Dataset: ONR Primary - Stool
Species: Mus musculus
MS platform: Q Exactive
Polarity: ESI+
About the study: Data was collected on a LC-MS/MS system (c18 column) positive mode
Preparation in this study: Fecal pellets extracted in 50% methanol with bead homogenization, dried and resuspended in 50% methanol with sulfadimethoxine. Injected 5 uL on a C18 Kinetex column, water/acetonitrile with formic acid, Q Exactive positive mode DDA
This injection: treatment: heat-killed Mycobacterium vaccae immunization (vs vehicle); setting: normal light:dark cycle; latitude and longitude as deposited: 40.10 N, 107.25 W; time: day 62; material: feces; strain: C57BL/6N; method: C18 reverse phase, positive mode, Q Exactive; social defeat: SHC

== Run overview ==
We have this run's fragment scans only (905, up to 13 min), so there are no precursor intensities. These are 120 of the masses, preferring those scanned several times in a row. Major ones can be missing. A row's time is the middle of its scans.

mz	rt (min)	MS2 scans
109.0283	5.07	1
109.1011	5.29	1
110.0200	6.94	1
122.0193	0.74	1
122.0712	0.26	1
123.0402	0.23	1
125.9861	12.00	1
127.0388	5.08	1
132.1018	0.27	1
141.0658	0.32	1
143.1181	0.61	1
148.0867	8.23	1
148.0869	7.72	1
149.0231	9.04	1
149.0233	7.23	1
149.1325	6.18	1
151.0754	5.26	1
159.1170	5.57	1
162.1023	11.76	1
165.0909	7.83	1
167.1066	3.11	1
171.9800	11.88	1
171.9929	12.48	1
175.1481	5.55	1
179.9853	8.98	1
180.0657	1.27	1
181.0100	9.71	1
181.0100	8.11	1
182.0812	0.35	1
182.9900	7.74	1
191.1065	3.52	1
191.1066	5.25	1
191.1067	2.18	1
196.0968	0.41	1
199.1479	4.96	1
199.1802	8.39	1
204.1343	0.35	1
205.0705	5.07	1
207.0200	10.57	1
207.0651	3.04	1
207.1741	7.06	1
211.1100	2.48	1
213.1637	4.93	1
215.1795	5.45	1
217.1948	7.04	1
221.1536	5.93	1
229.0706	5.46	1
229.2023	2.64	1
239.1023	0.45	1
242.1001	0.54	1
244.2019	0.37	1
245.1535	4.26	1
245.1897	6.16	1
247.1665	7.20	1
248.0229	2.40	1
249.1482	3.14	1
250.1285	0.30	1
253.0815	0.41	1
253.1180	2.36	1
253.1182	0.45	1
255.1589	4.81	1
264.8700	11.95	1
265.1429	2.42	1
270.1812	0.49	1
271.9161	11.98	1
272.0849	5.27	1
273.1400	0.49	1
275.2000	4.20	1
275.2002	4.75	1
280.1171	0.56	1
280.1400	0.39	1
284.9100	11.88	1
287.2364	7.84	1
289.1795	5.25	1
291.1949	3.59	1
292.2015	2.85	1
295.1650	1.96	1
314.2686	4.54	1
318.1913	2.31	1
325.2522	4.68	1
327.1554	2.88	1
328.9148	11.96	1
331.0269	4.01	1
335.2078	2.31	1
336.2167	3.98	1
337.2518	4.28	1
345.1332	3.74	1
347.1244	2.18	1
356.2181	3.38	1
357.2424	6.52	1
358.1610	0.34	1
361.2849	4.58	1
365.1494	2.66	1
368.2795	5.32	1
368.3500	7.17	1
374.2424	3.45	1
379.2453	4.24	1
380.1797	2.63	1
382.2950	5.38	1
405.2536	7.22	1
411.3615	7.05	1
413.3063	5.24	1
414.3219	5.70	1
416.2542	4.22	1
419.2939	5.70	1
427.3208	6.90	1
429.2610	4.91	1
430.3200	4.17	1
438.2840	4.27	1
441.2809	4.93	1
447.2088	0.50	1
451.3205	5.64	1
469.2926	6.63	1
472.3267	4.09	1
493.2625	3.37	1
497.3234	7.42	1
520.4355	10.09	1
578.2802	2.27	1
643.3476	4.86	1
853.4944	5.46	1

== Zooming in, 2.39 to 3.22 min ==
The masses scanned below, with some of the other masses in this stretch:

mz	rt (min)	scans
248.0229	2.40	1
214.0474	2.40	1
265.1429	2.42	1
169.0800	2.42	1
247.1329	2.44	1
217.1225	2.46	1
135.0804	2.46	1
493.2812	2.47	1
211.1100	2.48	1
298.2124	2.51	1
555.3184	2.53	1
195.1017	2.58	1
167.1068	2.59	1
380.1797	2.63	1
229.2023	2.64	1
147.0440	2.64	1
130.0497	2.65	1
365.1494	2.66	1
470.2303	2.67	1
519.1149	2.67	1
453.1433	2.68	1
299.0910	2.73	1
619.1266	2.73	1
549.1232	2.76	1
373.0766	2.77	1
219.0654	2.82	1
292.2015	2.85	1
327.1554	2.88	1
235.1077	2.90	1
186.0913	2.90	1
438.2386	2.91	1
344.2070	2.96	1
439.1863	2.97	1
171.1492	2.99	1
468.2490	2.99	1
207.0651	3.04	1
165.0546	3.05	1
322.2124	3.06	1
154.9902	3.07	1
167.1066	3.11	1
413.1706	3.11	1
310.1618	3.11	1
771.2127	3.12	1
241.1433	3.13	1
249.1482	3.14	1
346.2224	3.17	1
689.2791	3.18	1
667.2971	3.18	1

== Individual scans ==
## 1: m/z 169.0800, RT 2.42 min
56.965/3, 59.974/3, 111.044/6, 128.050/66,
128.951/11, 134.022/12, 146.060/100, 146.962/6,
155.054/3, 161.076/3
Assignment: No confident match or formula.

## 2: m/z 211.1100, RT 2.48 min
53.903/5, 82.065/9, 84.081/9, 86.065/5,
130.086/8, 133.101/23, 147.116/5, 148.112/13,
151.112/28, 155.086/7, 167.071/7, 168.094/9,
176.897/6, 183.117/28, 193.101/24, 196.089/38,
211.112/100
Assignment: Neutral losses: H2O to 193.101. Fragments with one fitting formula: 167.071 C9H11O3+, 155.086 C12H11+, 148.112 C10H14N+, 147.116 C11H15+, 133.101 C10H13+, 82.065 C5H8N+.

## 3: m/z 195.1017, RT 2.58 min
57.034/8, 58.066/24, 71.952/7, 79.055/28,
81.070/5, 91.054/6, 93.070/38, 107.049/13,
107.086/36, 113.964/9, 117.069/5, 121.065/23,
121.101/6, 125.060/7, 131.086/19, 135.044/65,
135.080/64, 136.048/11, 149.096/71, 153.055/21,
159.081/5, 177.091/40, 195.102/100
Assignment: Ion C11H15O3+, likely [M+H]+ of C11H14O3; structure open. Confidence 0.87.
Ranked candidates for C11H14O3 [M+H]+:
Galiellalactone, CC1C=C2C(=O)OC3CCC(C1)C23O: 18%
Dehydrololiolide, (R)-, CC1(C)CC(=O)CC2(C)OC(=O)C=C12: 6%
4a,5-dimethyl-4,5,6,7-tetrahydroisochromene-1,3-dione, CC1CCC=C2C(=O)OC(=O)CC21C: 4%
8-methyl-2-oxatricyclo[6.3.0.01,5]undecane-3,9-dione, CC12CCC3CC(=O)OC31CCC2=O: 3%
something else: 69%
Peak formulas, by exact mass:
195.102 C11H15O3+ precursor
177.091 C11H13O2+
159.081 C11H11O+
153.055 C8H9O3+
149.096 C10H13O+
135.080 C9H11O+
135.044 C8H7O2+
131.086 C10H11+
125.060 C7H9O2+
121.101 C9H13+
121.065 C8H9O+
117.069 C9H9+
107.086 C8H11+
107.049 C7H7O+
93.070 C7H9+
91.054 C7H7+
81.070 C6H9+
79.055 C6H7+
57.034 C3H5O+

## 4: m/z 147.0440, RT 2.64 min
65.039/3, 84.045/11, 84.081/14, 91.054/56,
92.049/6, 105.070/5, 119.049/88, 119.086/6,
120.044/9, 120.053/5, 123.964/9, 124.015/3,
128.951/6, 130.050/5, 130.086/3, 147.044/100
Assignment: Neutral losses: CO to 119.049. Fragments with one fitting formula: 91.054 C7H7+, 84.081 C5H10N+, 84.045 C4H6NO+. Often a marker: 91.054 (benzyl or tropylium), 84.081 (lysine or pipecolate immonium); isomers are possible.

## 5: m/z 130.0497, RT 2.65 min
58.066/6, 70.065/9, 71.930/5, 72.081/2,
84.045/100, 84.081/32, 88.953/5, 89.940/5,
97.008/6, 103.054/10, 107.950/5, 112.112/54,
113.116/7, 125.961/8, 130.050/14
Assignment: Ion C5H8NO3+, likely [M+H]+ of C5H7NO3; structure open. Confidence 0.80. Class: Carboxylic acids and derivatives.
Ranked candidates:
Pyroglutamic acid, O=C1CCC(C(=O)O)N1 as [M+H]+: 45%
glutamic acid, NC(CCC(=O)O)C(=O)O as [M+H-H2O]+: 9%
something else: 46%
Peak formulas, by exact mass:
130.050 C5H8NO3+ precursor
84.045 C4H6NO+
58.066 C3H8N+

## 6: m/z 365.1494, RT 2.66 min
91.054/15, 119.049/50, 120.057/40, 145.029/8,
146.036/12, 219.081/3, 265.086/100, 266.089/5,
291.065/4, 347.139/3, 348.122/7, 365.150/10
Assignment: Formula candidates: C21H21N2O4+ 0.89; C13H25N4O6S+ 0.09. If right, neutral C21H20N2O4, [M+H]+. Assuming C21H21N2O4+: assigned product ions: 348.122 C21H18NO4+, 291.065 C18H11O4+, 265.086 C17H13O3+, 145.029 C9H5O2+, 119.049 C8H7O+, 91.054 C7H7+.

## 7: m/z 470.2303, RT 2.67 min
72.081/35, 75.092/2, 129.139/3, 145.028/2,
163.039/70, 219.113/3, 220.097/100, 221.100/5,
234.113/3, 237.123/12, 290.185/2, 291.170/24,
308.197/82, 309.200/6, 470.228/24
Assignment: [M+H]+ of C25H31N3O6; a weak lead is NCCCN(CCCCNC(=O)C=Cc1ccc(O)c(O)c1)C(=O)C=Cc1ccc(O)c(O)c1 or something close to it. Confidence 0.52.
Peak formulas, by exact mass:
470.228 C25H32N3O6+ precursor
308.197 C16H26N3O3+
291.170 C16H23N2O3+
237.123 C12H17N2O3+
220.097 C12H14NO3+
163.039 C9H7O3+
72.081 C4H10N+

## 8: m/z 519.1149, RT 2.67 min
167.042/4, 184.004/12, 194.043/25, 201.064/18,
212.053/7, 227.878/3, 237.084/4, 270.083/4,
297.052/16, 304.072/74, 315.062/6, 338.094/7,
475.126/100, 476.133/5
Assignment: Reads as iron adduct ion (FeC18H29N3O11+). Confidence 0.73.

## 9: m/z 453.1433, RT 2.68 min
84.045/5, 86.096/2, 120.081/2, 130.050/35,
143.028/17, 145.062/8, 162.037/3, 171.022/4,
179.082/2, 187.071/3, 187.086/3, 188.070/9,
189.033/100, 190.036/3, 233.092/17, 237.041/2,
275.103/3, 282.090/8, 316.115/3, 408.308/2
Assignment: Ion C19H25N4O7S+, likely [M+H]+ of C19H24N4O7S; structure open. Confidence 0.74.
Ranked candidates for C19H24N4O7S [M+H]+:
CC(=O)NC(CCC(=O)NC(CSC=Nc1ccccc1)C(=O)NCC(=O)O)C(=O)O (in silico): 18%
something else: 82%
Peak formulas, by exact mass:
282.090 C12H16N3O3S+
233.092 C12H13N2O3+
188.070 C11H10NO2+
145.062 C5H9N2O3+
143.028 C5H7N2OS+
130.050 C5H8NO3+
84.045 C4H6NO+

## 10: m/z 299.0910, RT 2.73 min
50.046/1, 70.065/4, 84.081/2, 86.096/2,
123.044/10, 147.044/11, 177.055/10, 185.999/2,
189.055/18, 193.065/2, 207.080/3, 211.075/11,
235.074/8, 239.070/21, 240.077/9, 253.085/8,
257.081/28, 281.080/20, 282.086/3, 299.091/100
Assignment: Neutral losses: H2O to 281.080, C2H2O to 257.081, C2H4O2 to 239.070, CH2O2 + H2O to 235.074. Fragments with one fitting formula: 86.096 C5H12N+, 84.081 C5H10N+, 70.065 C4H8N+.

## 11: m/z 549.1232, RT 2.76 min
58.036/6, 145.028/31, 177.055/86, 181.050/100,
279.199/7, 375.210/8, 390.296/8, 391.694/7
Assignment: Tentative composition C25H25O14+. Confidence 0.87.
Peak formulas, by exact mass:
181.050 C9H9O4+
177.055 C10H9O3+
145.028 C9H5O2+

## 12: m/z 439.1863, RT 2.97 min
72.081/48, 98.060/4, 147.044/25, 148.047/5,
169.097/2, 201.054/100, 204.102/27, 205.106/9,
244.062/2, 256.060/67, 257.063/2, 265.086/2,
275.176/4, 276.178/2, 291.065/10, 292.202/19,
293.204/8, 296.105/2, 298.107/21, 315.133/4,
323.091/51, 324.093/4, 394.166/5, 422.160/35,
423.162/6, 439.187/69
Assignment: Ion C24H27N2O6+, likely [M+H]+ of C24H26N2O6; structure open. Confidence 0.85.
Peak formulas, by exact mass:
439.187 C24H27N2O6+ precursor
422.160 C24H24NO6+
394.166 C23H24NO5+
323.091 C19H15O5+
315.133 C17H19N2O4+
298.107 C17H16NO4+
291.065 C18H11O4+
275.176 C16H23N2O2+
256.060 C14H10NO4+
204.102 C12H14NO2+
201.054 C12H9O3+
147.044 C9H7O2+
72.081 C4H10N+

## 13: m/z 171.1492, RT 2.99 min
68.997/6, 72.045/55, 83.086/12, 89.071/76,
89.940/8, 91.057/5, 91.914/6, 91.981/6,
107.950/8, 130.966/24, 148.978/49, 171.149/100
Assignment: [M+H]+ of C9H18N2O; a weak lead is 3-Cyclohexyl-1,1-dimethylurea, CN(C)C(=O)NC1CCCCC1 or something close to it. Confidence 0.64.
Ranked candidates for C9H18N2O [M+H]+:
3-Cyclohexyl-1,1-dimethylurea, CN(C)C(=O)NC1CCCCC1: 46%
something else: 54%
Peak formulas, by exact mass:
171.149 C9H19N2O+ precursor
89.071 C3H9N2O+
83.086 C6H11+
72.045 C3H6NO+

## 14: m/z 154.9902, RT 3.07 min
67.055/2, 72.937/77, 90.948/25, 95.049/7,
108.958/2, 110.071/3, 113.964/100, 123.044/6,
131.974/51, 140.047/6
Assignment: Likely inorganic or metal-containing ion. Confidence 0.80.

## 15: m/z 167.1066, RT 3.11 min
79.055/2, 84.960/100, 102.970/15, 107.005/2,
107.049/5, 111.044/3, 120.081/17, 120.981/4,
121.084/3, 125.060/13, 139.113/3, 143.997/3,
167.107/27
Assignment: Neutral losses: C3H6 to 125.060. Fragments with one fitting formula: 125.060 C7H9O2+, 120.081 C8H10N+, 107.049 C7H7O+. Often a marker: 120.081 (phenylalanine immonium); isomers are possible.

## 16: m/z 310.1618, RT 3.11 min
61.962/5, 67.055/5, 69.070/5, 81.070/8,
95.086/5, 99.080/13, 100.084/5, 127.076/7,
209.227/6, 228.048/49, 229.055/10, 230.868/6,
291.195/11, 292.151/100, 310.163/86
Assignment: Neutral losses: H2O to 292.151. Fragments with one fitting formula: 99.080 C6H11O+, 95.086 C7H11+, 81.070 C6H9+.

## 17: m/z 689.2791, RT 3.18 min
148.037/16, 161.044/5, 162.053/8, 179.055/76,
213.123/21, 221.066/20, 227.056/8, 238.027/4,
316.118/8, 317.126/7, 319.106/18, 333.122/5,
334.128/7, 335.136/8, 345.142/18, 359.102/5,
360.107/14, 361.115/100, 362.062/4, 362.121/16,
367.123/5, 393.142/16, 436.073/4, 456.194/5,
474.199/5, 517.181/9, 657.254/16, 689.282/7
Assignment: Tentative composition C34H42N4NaO10+. Confidence 0.59.
Ranked candidates for C34H42N4O10 [M+Na]+:
COC(=O)C1C(=O)c2c([nH]c(CC3NC(=O)C(C)=C3CCO)c2C)C1c1[nH]c(CC2NC(=O)C(C(O)CO)=C2C)c(C)c1CCC(=O)O (in silico): 14%
something else: 86%
Peak formulas, by exact mass:
689.282 C34H42N4NaO10+ precursor
657.254 C33H38N4NaO9+
474.199 C25H29N3NaO5+
359.102 C21H15N2O4+
333.122 C18H18N2NaO3+
319.106 C17H16N2NaO3+
316.118 C17H18NO5+
221.066 C8H13O7+
213.123 C10H17N2O3+
179.055 C6H11O6+
162.053 C7H9NNaO2+
148.037 C6H7NNaO2+

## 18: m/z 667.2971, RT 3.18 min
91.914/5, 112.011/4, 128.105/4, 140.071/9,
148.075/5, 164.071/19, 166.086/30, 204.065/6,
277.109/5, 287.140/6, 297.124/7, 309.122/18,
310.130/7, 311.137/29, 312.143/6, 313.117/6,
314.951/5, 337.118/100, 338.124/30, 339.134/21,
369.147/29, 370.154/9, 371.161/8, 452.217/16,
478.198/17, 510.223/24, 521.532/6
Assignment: Tentative composition C34H43N4O10+. Confidence 0.72.
Peak formulas, by exact mass:
510.223 C27H32N3O7+
478.198 C26H28N3O6+
452.217 C25H30N3O5+
371.161 C20H23N2O5+
370.154 C23H20N3O2+
369.147 C23H19N3O2+•
339.134 C19H19N2O4+
337.118 C19H17N2O4+
313.117 C17H17N2O4+
311.137 C15H21NO6+•
309.122 C15H19NO6+•
297.124 C17H17N2O3+
287.140 C16H19N2O3+
277.109 C16H13N4O+
204.065 C11H10NO3+
166.086 C9H12NO2+
164.071 C9H10NO2+
148.075 C9H10NO+
140.071 C7H10NO2+

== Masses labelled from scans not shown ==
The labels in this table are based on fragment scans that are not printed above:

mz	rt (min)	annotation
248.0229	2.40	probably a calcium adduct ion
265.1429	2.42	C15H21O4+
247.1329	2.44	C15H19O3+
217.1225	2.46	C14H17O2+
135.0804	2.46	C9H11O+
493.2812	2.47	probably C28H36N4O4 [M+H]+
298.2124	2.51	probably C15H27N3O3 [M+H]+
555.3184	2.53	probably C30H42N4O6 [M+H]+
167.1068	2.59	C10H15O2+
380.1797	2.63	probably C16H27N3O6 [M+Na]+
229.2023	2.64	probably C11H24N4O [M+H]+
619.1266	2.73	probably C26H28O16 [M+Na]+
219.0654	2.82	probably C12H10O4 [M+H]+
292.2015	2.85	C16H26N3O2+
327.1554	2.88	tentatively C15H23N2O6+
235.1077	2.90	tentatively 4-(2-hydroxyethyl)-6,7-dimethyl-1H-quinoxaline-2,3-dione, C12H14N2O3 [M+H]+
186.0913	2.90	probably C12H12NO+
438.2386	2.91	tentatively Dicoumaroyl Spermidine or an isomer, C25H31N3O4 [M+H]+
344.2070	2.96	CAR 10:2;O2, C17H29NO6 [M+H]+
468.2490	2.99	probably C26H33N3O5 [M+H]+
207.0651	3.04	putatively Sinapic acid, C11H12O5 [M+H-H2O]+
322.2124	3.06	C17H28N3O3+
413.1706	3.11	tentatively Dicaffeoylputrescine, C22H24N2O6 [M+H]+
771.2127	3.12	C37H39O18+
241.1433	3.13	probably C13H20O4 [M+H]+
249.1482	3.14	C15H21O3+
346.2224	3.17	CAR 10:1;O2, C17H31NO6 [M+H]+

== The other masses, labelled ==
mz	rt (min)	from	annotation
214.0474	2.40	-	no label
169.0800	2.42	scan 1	no label
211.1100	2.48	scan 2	no label
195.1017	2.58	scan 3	probably C11H14O3 [M+H]+
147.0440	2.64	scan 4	no label
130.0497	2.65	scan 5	probably C5H7NO3 [M+H]+
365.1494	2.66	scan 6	no label
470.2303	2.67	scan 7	tentatively NCCCN(CCCCNC(=O)C=Cc1ccc(O)c(O)c1)C(=O)C=Cc1ccc(O)c(O)c1 or an isomer, C25H31N3O6 [M+H]+
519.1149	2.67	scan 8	probably an iron adduct ion
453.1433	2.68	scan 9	probably C19H24N4O7S [M+H]+
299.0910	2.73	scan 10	no label
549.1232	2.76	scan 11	tentatively C25H25O14+
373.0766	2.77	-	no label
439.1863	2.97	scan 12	probably C24H26N2O6 [M+H]+
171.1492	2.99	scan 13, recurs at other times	tentatively 3-Cyclohexyl-1,1-dimethylurea or an isomer, C9H18N2O [M+H]+ (perhaps background, or a peak's tail)
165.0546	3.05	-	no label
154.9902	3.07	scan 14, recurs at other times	probably an inorganic or metal-containing ion (perhaps background, or a peak's tail)
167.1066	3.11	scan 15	no label
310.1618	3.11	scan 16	no label
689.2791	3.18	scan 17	tentatively C34H42N4NaO10+
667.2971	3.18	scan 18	tentatively C34H43N4O10+